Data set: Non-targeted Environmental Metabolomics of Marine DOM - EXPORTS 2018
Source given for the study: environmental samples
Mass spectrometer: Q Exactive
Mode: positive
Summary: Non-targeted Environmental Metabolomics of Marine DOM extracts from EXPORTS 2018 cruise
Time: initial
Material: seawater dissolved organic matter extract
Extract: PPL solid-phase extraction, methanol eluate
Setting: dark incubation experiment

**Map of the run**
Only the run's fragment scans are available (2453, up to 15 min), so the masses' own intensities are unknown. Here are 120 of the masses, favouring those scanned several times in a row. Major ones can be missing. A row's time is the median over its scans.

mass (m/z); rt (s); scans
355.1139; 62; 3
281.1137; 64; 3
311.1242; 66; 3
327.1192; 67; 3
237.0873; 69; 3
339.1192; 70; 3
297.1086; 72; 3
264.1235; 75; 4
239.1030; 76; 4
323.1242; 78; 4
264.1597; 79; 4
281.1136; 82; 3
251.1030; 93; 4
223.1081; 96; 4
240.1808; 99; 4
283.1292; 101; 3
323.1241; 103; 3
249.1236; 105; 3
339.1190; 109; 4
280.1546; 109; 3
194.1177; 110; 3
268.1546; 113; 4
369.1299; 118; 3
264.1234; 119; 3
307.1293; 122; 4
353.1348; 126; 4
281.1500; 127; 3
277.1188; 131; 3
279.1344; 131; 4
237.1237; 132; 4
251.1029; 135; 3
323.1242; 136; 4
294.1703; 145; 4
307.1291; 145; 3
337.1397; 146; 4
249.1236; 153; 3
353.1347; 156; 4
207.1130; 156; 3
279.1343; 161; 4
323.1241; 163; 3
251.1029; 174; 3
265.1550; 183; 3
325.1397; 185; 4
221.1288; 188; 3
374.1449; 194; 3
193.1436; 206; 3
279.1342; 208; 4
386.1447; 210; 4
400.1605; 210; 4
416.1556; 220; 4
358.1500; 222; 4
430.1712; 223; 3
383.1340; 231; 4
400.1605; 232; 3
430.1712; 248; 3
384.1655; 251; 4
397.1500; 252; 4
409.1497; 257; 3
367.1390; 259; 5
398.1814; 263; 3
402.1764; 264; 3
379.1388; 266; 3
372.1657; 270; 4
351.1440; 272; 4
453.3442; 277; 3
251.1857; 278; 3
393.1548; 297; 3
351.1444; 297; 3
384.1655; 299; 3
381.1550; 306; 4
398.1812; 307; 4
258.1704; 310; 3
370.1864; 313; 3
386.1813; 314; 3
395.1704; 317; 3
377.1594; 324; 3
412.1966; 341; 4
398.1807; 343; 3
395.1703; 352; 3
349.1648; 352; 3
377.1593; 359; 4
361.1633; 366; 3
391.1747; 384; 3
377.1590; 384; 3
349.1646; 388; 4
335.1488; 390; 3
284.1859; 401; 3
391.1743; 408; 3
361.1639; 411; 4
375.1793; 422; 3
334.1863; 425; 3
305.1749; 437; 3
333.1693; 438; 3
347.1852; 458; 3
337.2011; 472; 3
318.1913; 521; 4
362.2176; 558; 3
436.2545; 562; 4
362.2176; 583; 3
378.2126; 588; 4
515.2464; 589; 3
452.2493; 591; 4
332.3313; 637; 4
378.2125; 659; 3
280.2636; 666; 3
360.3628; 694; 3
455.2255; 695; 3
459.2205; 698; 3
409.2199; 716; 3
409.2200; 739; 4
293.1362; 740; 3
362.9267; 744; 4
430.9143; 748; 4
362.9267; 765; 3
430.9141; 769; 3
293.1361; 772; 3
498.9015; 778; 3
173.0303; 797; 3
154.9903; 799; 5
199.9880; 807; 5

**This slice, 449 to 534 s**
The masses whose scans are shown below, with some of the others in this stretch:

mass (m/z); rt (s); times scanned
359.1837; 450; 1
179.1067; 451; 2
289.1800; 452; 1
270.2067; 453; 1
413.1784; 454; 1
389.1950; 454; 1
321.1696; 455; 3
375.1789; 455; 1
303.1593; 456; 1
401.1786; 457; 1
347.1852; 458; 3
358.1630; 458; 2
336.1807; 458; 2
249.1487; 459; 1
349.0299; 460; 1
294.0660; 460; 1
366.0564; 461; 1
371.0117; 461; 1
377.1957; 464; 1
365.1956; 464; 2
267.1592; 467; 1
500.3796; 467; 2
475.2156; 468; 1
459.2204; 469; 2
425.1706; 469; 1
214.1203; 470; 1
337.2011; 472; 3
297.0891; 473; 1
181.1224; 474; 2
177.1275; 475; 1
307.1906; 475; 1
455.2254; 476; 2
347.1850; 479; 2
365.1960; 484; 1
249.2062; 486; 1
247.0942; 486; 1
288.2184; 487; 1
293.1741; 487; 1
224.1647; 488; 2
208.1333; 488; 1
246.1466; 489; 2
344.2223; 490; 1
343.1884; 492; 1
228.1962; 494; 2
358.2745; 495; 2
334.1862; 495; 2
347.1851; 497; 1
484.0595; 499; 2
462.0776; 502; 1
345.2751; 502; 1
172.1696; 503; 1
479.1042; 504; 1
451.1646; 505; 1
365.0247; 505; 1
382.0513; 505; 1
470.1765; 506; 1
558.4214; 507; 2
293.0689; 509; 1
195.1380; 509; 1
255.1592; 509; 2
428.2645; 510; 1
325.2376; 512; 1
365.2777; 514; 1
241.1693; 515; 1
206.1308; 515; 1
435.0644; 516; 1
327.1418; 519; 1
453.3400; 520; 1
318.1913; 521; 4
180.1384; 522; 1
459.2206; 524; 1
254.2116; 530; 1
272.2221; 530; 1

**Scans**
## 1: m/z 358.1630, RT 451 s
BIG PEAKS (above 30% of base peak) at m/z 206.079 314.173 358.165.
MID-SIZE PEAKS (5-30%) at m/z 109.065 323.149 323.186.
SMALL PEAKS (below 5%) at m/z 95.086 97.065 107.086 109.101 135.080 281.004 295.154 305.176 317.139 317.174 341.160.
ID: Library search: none. No formula scored well. Precursor loses CO2 to 314.173. Small ions: 109.065 C7H9O+.

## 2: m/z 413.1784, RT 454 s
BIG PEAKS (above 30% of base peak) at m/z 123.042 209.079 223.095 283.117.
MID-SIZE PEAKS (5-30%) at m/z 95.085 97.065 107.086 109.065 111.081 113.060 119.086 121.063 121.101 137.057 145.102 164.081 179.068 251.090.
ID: Likely formula C18H30O9 ([M+Na]+, ion C18H30NaO9+). Estimated probability 0.73.
Fragment ions:
- 95.085 = C7H11+
- 97.065 = C6H9O+
- 107.086 = C8H11+
- 109.065 = C7H9O+
- 111.081 = C7H11O+
- 113.060 = C6H9O2+
- 119.086 = C9H11+
- 121.063 = C6H10NaO+
- 121.101 = C9H13+
- 123.042 = C5H8NaO2+
- 137.057 = C6H10NaO2+
- 145.102 = C11H13+
- 179.068 = C8H12NaO3+
- 209.079 = C9H14NaO4+
- 223.095 = C10H16NaO4+
- 251.090 = C11H16NaO5+

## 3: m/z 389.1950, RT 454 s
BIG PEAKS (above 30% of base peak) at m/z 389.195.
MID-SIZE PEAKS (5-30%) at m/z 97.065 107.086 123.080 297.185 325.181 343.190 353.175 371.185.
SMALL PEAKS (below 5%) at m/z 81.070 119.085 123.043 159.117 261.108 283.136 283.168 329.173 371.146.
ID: Likely formula C22H28O6 ([M+H]+, ion C22H29O6+). A better scan would help confirm this. Estimated probability 0.76.
Fragment ions:
- 81.070 = C6H9+
- 97.065 = C6H9O+
- 107.086 = C8H11+
- 119.085 = C9H11+
- 159.117 = C12H15+
- 297.185 = C20H25O2+ (C2H4O4 lost)
- 343.190 = C21H27O4+ (CH2O2 lost)
- 353.175 = C22H25O4+ (2 H2O lost)
- 371.185 = C22H27O5+ (H2O lost)
- 389.195 = C22H29O6+ precursor
Ranked candidates for C22H28O6 [M+H]+:
- CC12CCC(=O)C=C1CCC1C2C(=O)CC2(C)C1CCC21OC(=O)C(O)C1O 0.06
- COC1=CC(C)C2CC3OC(=O)C=C4C(C)C5OCOC5C(C43C)C2(C)C1=O 0.06
- other 0.88

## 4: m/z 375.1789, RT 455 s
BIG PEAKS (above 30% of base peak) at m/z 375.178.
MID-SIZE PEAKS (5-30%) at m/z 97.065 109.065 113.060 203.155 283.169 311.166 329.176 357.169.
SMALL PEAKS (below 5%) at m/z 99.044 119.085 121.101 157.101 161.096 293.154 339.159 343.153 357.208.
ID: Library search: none. No formula scored well. Precursor loses H2O to 357.169, CH4O to 343.153, 2 H2O to 339.159. Small ions: 157.101 C12H13+, 121.101 C9H13+, 119.085 C9H11+, 113.060 C6H9O2+, 109.065 C7H9O+, 99.044 C5H7O2+, 97.065 C6H9O+.

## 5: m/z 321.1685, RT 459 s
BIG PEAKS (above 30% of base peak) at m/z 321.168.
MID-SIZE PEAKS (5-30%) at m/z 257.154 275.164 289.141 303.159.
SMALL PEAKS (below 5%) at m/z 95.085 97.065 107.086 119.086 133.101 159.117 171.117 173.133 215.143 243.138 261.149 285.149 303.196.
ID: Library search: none. No formula scored well. Precursor loses H2O to 303.159, C6H10O5 to 159.117. Small ions: 173.133 C13H17+, 171.117 C13H15+, 159.117 C12H15+, 133.101 C10H13+, 119.086 C9H11+, 107.086 C8H11+, 97.065 C6H9O+, 95.085 C7H11+.

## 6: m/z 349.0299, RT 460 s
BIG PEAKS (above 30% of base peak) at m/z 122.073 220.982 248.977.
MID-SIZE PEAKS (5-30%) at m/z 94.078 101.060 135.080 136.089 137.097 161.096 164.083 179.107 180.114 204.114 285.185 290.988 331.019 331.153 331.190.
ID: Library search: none. Ranked ion formulas (unconfirmed): C17H14ClO4S+, score 0.09. Precursor loses H2O to 331.019. Small ions: 137.097 C9H13O+, 135.080 C9H11O+, 101.060 C5H9O2+.

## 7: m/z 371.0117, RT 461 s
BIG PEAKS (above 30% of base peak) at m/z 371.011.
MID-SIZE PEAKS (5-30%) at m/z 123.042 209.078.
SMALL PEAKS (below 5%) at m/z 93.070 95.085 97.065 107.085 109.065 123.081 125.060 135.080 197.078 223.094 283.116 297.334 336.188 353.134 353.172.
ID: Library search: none. No formula scored well. Small ions: 135.080 C9H11O+, 125.060 C7H9O2+, 109.065 C7H9O+, 107.085 C8H11+, 97.065 C6H9O+, 95.085 C7H11+, 93.070 C7H9+.

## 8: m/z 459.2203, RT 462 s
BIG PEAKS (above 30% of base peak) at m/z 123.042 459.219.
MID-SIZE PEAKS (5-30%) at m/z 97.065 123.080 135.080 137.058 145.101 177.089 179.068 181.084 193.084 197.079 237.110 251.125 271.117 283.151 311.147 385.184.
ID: Tentative composition C20H36NaO10+. This ion alone may not settle the call. Estimated probability 0.80.
Fragment ions:
- 97.065 = C6H9O+
- 123.042 = C5H8NaO2+
- 135.080 = C9H11O+
- 137.058 = C6H10NaO2+
- 145.101 = C11H13+
- 177.089 = C9H14NaO2+
- 179.068 = C8H12NaO3+
- 181.084 = C8H14NaO3+
- 193.084 = C9H14NaO3+
- 197.079 = C8H14NaO4+
- 237.110 = C11H18NaO4+
- 251.125 = C12H20NaO4+
- 311.147 = C14H24NaO6+
- 385.184 = C17H30NaO8+ (C3H6O2 lost)
- 459.219 = C20H36NaO10+ precursor

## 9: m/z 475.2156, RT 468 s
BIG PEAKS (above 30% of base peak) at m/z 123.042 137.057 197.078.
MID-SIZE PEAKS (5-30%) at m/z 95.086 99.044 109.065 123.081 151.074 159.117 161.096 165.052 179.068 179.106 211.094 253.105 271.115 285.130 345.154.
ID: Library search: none. Ranked ion formulas (unconfirmed): C20H36NaO11+, score 0.27. Small ions: 159.117 C12H15+, 109.065 C7H9O+, 99.044 C5H7O2+, 95.086 C7H11+.

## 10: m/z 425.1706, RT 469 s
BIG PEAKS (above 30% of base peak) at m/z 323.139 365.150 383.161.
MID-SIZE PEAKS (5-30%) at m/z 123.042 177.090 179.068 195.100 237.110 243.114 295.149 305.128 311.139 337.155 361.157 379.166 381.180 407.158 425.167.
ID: Likely formula C23H24N2O6 ([M+H]+, ion C23H25N2O6+). A better scan would help confirm this. Estimated probability 0.79.
Fragment ions:
- 243.114 = C14H15N2O2+
- 305.128 = C19H17N2O2+
- 311.139 = C18H19N2O3+
- 323.139 = C19H19N2O3+
- 337.155 = C20H21N2O3+ (C3H4O3 lost)
- 365.150 = C21H21N2O4+ (C2H4O2 lost)
- 379.166 = C22H23N2O4+ (CH2O2 lost)
- 381.180 = C22H25N2O4+ (CO2 lost)
- 383.161 = C21H23N2O5+ (C2H2O lost)
- 425.167 = C23H25N2O6+ precursor

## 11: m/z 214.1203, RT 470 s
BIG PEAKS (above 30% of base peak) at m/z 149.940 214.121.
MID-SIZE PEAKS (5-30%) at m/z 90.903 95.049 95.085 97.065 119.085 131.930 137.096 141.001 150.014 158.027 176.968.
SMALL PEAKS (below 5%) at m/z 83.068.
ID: The ion is C12H17NNaO+. This ion alone may not settle the call.

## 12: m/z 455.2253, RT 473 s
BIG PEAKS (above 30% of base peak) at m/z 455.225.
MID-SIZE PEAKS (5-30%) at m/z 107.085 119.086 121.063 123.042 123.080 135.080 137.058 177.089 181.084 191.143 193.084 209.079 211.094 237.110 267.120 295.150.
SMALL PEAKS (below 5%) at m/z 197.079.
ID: Likely formula C21H36O9 ([M+Na]+, ion C21H36NaO9+). Estimated probability 0.87.
Fragment ions:
- 107.085 = C8H11+
- 119.086 = C9H11+
- 121.063 = C6H10NaO+
- 123.042 = C5H8NaO2+
- 135.080 = C9H11O+
- 137.058 = C6H10NaO2+
- 177.089 = C9H14NaO2+
- 181.084 = C8H14NaO3+
- 191.143 = C13H19O+
- 193.084 = C9H14NaO3+
- 197.079 = C8H14NaO4+
- 209.079 = C9H14NaO4+
- 211.094 = C9H16NaO4+
- 237.110 = C11H18NaO4+
- 267.120 = C12H20NaO5+
- 455.225 = C21H36NaO9+ precursor

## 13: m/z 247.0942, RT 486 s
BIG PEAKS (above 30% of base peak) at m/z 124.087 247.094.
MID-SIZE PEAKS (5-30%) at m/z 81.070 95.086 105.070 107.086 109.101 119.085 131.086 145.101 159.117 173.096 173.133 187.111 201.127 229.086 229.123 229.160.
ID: Likely formula C12H16O4 ([M+Na]+, ion C12H16NaO4+). Estimated probability 0.85.
Fragment ions:
- 81.070 = C6H9+
- 95.086 = C7H11+
- 105.070 = C8H9+
- 107.086 = C8H11+
- 109.101 = C8H13+
- 119.085 = C9H11+
- 131.086 = C10H11+
- 145.101 = C11H13+
- 173.096 = C12H13O+
- 247.094 = C12H16NaO4+ precursor

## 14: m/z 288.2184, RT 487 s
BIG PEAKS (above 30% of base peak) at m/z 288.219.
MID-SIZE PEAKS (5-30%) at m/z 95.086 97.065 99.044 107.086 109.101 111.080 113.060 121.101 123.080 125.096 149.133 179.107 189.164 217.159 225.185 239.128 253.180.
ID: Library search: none. No formula scored well. Small ions: 125.096 C8H13O+, 113.060 C6H9O2+, 111.080 C7H11O+, 109.101 C8H13+, 99.044 C5H7O2+, 97.065 C6H9O+, 95.086 C7H11+.

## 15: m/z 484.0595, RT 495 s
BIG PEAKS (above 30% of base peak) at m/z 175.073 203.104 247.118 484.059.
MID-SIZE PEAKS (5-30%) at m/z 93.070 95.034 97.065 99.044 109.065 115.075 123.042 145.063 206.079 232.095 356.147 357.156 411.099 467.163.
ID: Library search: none. No formula scored well. Small ions: 115.075 C6H11O2+, 109.065 C7H9O+, 99.044 C5H7O2+, 97.065 C6H9O+, 93.070 C7H9+.

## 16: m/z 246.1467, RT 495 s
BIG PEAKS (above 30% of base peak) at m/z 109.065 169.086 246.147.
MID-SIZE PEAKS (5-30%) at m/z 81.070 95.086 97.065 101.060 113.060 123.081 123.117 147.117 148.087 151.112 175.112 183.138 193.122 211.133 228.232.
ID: Tentative composition C13H21NNaO2+. Estimated probability 0.75.
Fragment ions:
- 81.070 = C6H9+
- 95.086 = C7H11+
- 97.065 = C6H9O+
- 101.060 = C5H9O2+
- 109.065 = C7H9O+
- 113.060 = C6H9O2+
- 123.117 = C9H15+
- 147.117 = C11H15+ (C2H6NNaO2 lost)
- 151.112 = C10H15O+ (C3H6NNaO lost)
- 175.112 = C12H15O+
- 183.138 = C11H19O2+ (C2H2NNa lost)
- 193.122 = C12H17O2+ (CH4NNa lost)
- 246.147 = C13H21NNaO2+ precursor

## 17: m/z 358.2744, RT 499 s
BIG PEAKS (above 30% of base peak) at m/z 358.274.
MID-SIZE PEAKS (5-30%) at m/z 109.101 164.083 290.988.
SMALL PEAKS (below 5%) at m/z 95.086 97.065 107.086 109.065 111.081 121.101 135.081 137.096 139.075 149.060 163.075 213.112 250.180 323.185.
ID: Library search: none. No formula scored well. Small ions: 137.096 C9H13O+, 135.081 C9H11O+, 121.101 C9H13+, 111.081 C7H11O+, 109.101 C8H13+, 109.065 C7H9O+, 107.086 C8H11+, 97.065 C6H9O+, 95.086 C7H11+.

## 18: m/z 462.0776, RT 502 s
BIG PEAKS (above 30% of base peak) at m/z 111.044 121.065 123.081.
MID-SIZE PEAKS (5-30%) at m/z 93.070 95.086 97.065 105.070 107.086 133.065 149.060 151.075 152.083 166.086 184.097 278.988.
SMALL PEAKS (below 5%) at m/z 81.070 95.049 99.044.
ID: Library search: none. Ranked ion formulas (unconfirmed): C15H22NNaO12P+, score 0.22. Small ions: 166.086 C9H12NO2+, 121.065 C8H9O+, 111.044 C6H7O2+, 107.086 C8H11+, 105.070 C8H9+, 97.065 C6H9O+, 95.086 C7H11+, 93.070 C7H9+.

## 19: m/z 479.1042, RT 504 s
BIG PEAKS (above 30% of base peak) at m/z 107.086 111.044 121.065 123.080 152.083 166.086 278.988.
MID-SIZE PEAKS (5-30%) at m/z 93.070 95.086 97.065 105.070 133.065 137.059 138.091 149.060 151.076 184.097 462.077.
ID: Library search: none. Ranked ion formulas (unconfirmed): C19H19N4O11+, score 0.36. Small ions: 166.086 C9H12NO2+, 151.076 C9H11O2+, 138.091 C8H12NO+, 121.065 C8H9O+, 111.044 C6H7O2+, 107.086 C8H11+, 105.070 C8H9+, 97.065 C6H9O+, 95.086 C7H11+, 93.070 C7H9+.

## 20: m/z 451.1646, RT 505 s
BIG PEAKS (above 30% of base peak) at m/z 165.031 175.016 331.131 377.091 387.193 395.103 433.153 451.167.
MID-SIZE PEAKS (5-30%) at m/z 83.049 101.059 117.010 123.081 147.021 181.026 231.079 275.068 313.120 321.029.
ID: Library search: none. Ranked ion formulas (unconfirmed): C19H33O8P2+, score 0.81; C24H29NaO5P+, score 0.11. Top candidate: [M+H]+ of C19H32O8P2. Under C19H33O8P2+: fragment formulas: 433.153 C19H31O7P2+, 395.103 C15H25O8P2+, 377.091 C15H23O7P2+, 321.029 C11H15O7P2+, 313.120 C15H22O5P+, 231.079 C10H16O4P+, 181.026 C5H10O5P+, 175.016 C6H8O4P+, 165.031 C5H10O4P+, 147.021 C5H8O3P+, 101.059 C5H9O2+, 83.049 C5H7O+. Precursor loses H2O to 433.153, C4H8 to 395.103.

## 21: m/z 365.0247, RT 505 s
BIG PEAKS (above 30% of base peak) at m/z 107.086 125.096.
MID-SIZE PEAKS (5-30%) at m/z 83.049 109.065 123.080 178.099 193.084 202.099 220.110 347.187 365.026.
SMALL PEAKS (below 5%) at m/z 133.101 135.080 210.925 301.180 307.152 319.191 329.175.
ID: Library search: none. Ranked ion formulas (unconfirmed): C14H14BrN4O3+, score 0.16; C17H14ClO5S+, score 0.10. Small ions: 125.096 C8H13O+, 109.065 C7H9O+, 107.086 C8H11+, 83.049 C5H7O+.

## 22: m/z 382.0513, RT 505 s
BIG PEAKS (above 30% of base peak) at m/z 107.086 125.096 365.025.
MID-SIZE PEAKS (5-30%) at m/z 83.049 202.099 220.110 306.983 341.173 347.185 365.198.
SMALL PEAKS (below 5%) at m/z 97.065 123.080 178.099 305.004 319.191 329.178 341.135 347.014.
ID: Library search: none. Ranked ion formulas (unconfirmed): C17H17ClNO5S+, score 0.44. Precursor loses NH3 to 365.025. Small ions: 125.096 C8H13O+, 107.086 C8H11+, 83.049 C5H7O+.

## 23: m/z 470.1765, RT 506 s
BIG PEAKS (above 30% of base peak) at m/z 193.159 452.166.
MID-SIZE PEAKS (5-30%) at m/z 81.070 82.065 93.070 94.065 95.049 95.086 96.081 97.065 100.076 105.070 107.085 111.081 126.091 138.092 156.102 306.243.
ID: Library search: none. Ranked ion formulas (unconfirmed): C32H24NO3+, score 0.45; C20H28N3O10+, score 0.28; C22H33NO6PS+, score 0.12. Precursor loses H2O to 452.166. Small ions: 156.102 C8H14NO2+, 138.092 C8H12NO+, 126.091 C7H12NO+, 111.081 C7H11O+, 107.085 C8H11+, 105.070 C8H9+, 100.076 C5H10NO+, 97.065 C6H9O+, 96.081 C6H10N+, 95.086 C7H11+, 95.049 C6H7O+, 94.065 C6H8N+, 93.070 C7H9+, 82.065 C5H8N+, 81.070 C6H9+.

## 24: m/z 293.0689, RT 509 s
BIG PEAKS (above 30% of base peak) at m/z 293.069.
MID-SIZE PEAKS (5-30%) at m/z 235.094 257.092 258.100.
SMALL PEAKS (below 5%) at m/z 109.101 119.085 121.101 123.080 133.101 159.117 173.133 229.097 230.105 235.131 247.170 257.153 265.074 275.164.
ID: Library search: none. Ranked ion formulas (unconfirmed): C14H14ClN2O3+, score 0.47. Precursor loses CO to 265.074, HCl to 257.092. Small ions: 133.101 C10H13+, 121.101 C9H13+, 109.101 C8H13+.

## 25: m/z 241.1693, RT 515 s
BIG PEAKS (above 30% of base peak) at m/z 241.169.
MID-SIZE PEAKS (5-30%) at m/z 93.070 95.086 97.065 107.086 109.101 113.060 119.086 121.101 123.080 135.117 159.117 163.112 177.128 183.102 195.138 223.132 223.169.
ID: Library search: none. No formula scored well. Small ions: 159.117 C12H15+, 135.117 C10H15+, 121.101 C9H13+, 119.086 C9H11+, 109.101 C8H13+, 107.086 C8H11+, 95.086 C7H11+, 93.070 C7H9+.

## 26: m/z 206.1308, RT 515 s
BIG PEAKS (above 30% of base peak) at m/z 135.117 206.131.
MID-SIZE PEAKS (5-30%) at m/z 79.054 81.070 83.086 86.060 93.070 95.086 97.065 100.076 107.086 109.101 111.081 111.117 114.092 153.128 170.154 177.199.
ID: Tentative composition C10H21ClNO+. Estimated probability 0.80.
Fragment ions:
- 79.054 = C6H7+
- 81.070 = C6H9+
- 83.086 = C6H11+
- 86.060 = C4H8NO+
- 93.070 = C7H9+
- 95.086 = C7H11+
- 97.065 = C6H9O+
- 100.076 = C5H10NO+
- 107.086 = C8H11+
- 109.101 = C8H13+
- 111.081 = C7H11O+
- 111.117 = C8H15+ (C2H6ClNO lost)
- 114.092 = C6H12NO+ (C4H9Cl lost)
- 170.154 = C10H20NO+ (HCl lost)
- 206.131 = C10H21ClNO+ precursor

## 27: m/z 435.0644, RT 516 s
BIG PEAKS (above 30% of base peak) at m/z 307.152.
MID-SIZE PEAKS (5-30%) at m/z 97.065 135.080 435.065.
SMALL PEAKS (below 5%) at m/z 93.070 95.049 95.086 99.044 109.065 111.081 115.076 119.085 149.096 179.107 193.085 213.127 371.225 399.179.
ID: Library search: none. No formula scored well. Small ions: 135.080 C9H11O+, 97.065 C6H9O+.

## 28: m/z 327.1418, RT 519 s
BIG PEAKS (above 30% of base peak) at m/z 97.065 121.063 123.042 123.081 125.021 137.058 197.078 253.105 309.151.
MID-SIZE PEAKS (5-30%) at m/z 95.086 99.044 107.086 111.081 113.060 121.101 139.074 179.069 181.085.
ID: Likely formula C14H24O7 ([M+Na]+, ion C14H24NaO7+). A better scan would help confirm this. Estimated probability 0.81.
Fragment ions:
- 95.086 = C7H11+
- 97.065 = C6H9O+
- 99.044 = C5H7O2+
- 107.086 = C8H11+
- 111.081 = C7H11O+
- 113.060 = C6H9O2+
- 121.063 = C6H10NaO+
- 121.101 = C9H13+
- 123.042 = C5H8NaO2+
- 125.021 = C4H6NaO3+
- 137.058 = C6H10NaO2+
- 179.069 = C8H12NaO3+
- 181.085 = C8H14NaO3+
- 197.078 = C8H14NaO4+
- 253.105 = C11H18NaO5+ (C3H6O2 lost)

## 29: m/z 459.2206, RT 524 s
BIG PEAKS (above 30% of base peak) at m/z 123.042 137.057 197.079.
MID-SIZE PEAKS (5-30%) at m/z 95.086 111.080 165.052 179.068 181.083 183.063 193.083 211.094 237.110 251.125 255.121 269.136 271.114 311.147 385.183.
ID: Reads as magnesium adduct ion (MgC16H38N3O8Cl+). Estimated probability 0.57.

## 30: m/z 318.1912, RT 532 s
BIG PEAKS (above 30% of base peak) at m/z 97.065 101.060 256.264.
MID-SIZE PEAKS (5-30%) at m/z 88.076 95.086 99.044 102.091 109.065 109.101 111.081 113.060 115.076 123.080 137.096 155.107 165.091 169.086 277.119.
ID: Likely formula C15H24O6 ([M+NH4]+, ion C15H28NO6+). A better scan would help confirm this. Estimated probability 0.78.
Fragment ions:
- 95.086 = C7H11+
- 97.065 = C6H9O+
- 99.044 = C5H7O2+
- 101.060 = C5H9O2+
- 109.065 = C7H9O+
- 109.101 = C8H13+
- 111.081 = C7H11O+
- 113.060 = C6H9O2+
- 115.076 = C6H11O2+
- 137.096 = C9H13O+
- 155.107 = C9H15O2+
- 165.091 = C10H13O2+
- 169.086 = C9H13O3+

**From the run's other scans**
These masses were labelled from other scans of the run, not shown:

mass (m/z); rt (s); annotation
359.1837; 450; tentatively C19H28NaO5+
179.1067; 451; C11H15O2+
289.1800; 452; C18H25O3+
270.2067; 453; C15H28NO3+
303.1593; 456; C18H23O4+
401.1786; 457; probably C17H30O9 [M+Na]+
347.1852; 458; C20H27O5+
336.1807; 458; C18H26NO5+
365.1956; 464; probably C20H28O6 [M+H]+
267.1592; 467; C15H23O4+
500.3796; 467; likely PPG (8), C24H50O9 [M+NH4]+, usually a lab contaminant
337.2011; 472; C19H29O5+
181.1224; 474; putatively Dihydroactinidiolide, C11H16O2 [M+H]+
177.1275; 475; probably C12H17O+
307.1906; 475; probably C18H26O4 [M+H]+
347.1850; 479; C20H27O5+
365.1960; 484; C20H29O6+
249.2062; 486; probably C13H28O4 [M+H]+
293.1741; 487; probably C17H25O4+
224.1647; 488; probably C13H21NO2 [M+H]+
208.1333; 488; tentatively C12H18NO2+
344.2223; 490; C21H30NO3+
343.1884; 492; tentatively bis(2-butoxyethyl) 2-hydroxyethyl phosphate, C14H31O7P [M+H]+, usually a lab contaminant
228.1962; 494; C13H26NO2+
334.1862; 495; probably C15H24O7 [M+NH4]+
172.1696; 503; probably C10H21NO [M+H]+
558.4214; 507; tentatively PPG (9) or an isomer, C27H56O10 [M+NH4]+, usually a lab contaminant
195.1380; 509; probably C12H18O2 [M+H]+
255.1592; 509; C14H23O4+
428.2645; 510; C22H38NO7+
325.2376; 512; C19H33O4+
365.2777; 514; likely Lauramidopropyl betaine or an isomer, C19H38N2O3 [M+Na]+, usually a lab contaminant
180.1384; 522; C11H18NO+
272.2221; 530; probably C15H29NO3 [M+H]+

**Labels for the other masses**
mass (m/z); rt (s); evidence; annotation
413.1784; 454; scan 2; probably C18H30O9 [M+Na]+
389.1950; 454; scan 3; probably C22H28O6 [M+H]+
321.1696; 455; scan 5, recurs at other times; unknown (perhaps background, or a peak's tail)
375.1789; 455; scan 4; unknown
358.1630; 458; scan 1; unknown
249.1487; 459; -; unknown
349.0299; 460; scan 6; unknown
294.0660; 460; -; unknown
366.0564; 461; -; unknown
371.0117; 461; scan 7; unknown
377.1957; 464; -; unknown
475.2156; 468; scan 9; unknown
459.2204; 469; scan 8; tentatively C20H36NaO10+
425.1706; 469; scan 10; probably C23H24N2O6 [M+H]+
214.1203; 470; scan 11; probably C12H17NNaO+
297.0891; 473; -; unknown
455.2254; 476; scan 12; probably C21H36O9 [M+Na]+
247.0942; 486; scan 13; probably C12H16O4 [M+Na]+
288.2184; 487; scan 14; unknown
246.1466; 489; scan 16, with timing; probably [M+Na]+ of the molecule that gives 224.1647 (C13H21NO2)
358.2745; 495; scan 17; unknown
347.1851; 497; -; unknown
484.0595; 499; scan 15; unknown
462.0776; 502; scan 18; unknown
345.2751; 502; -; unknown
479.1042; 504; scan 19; unknown
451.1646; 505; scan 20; unknown
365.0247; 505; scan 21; unknown
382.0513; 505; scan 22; unknown
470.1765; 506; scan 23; unknown
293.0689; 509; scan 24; unknown
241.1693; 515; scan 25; unknown
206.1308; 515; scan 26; tentatively C10H21ClNO+
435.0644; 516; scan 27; unknown
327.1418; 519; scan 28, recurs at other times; probably C14H24O7 [M+Na]+ (perhaps background, or a peak's tail)
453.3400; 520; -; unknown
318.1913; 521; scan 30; probably C15H24O6 [M+NH4]+
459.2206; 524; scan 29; probably a magnesium adduct ion
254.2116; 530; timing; probably [M+H-H2O]+ of the molecule that gives 272.2221 (C15H29NO3)

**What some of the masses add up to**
- At 488 s, 2 masses probably come from one molecule, C13H21NO2: 224.1647 [M+H]+ and 246.1466 [M+Na]+.
- At 530 s, 2 masses probably come from one molecule, C15H29NO3: 272.2221 [M+H]+ and 254.2116 [M+H-H2O]+.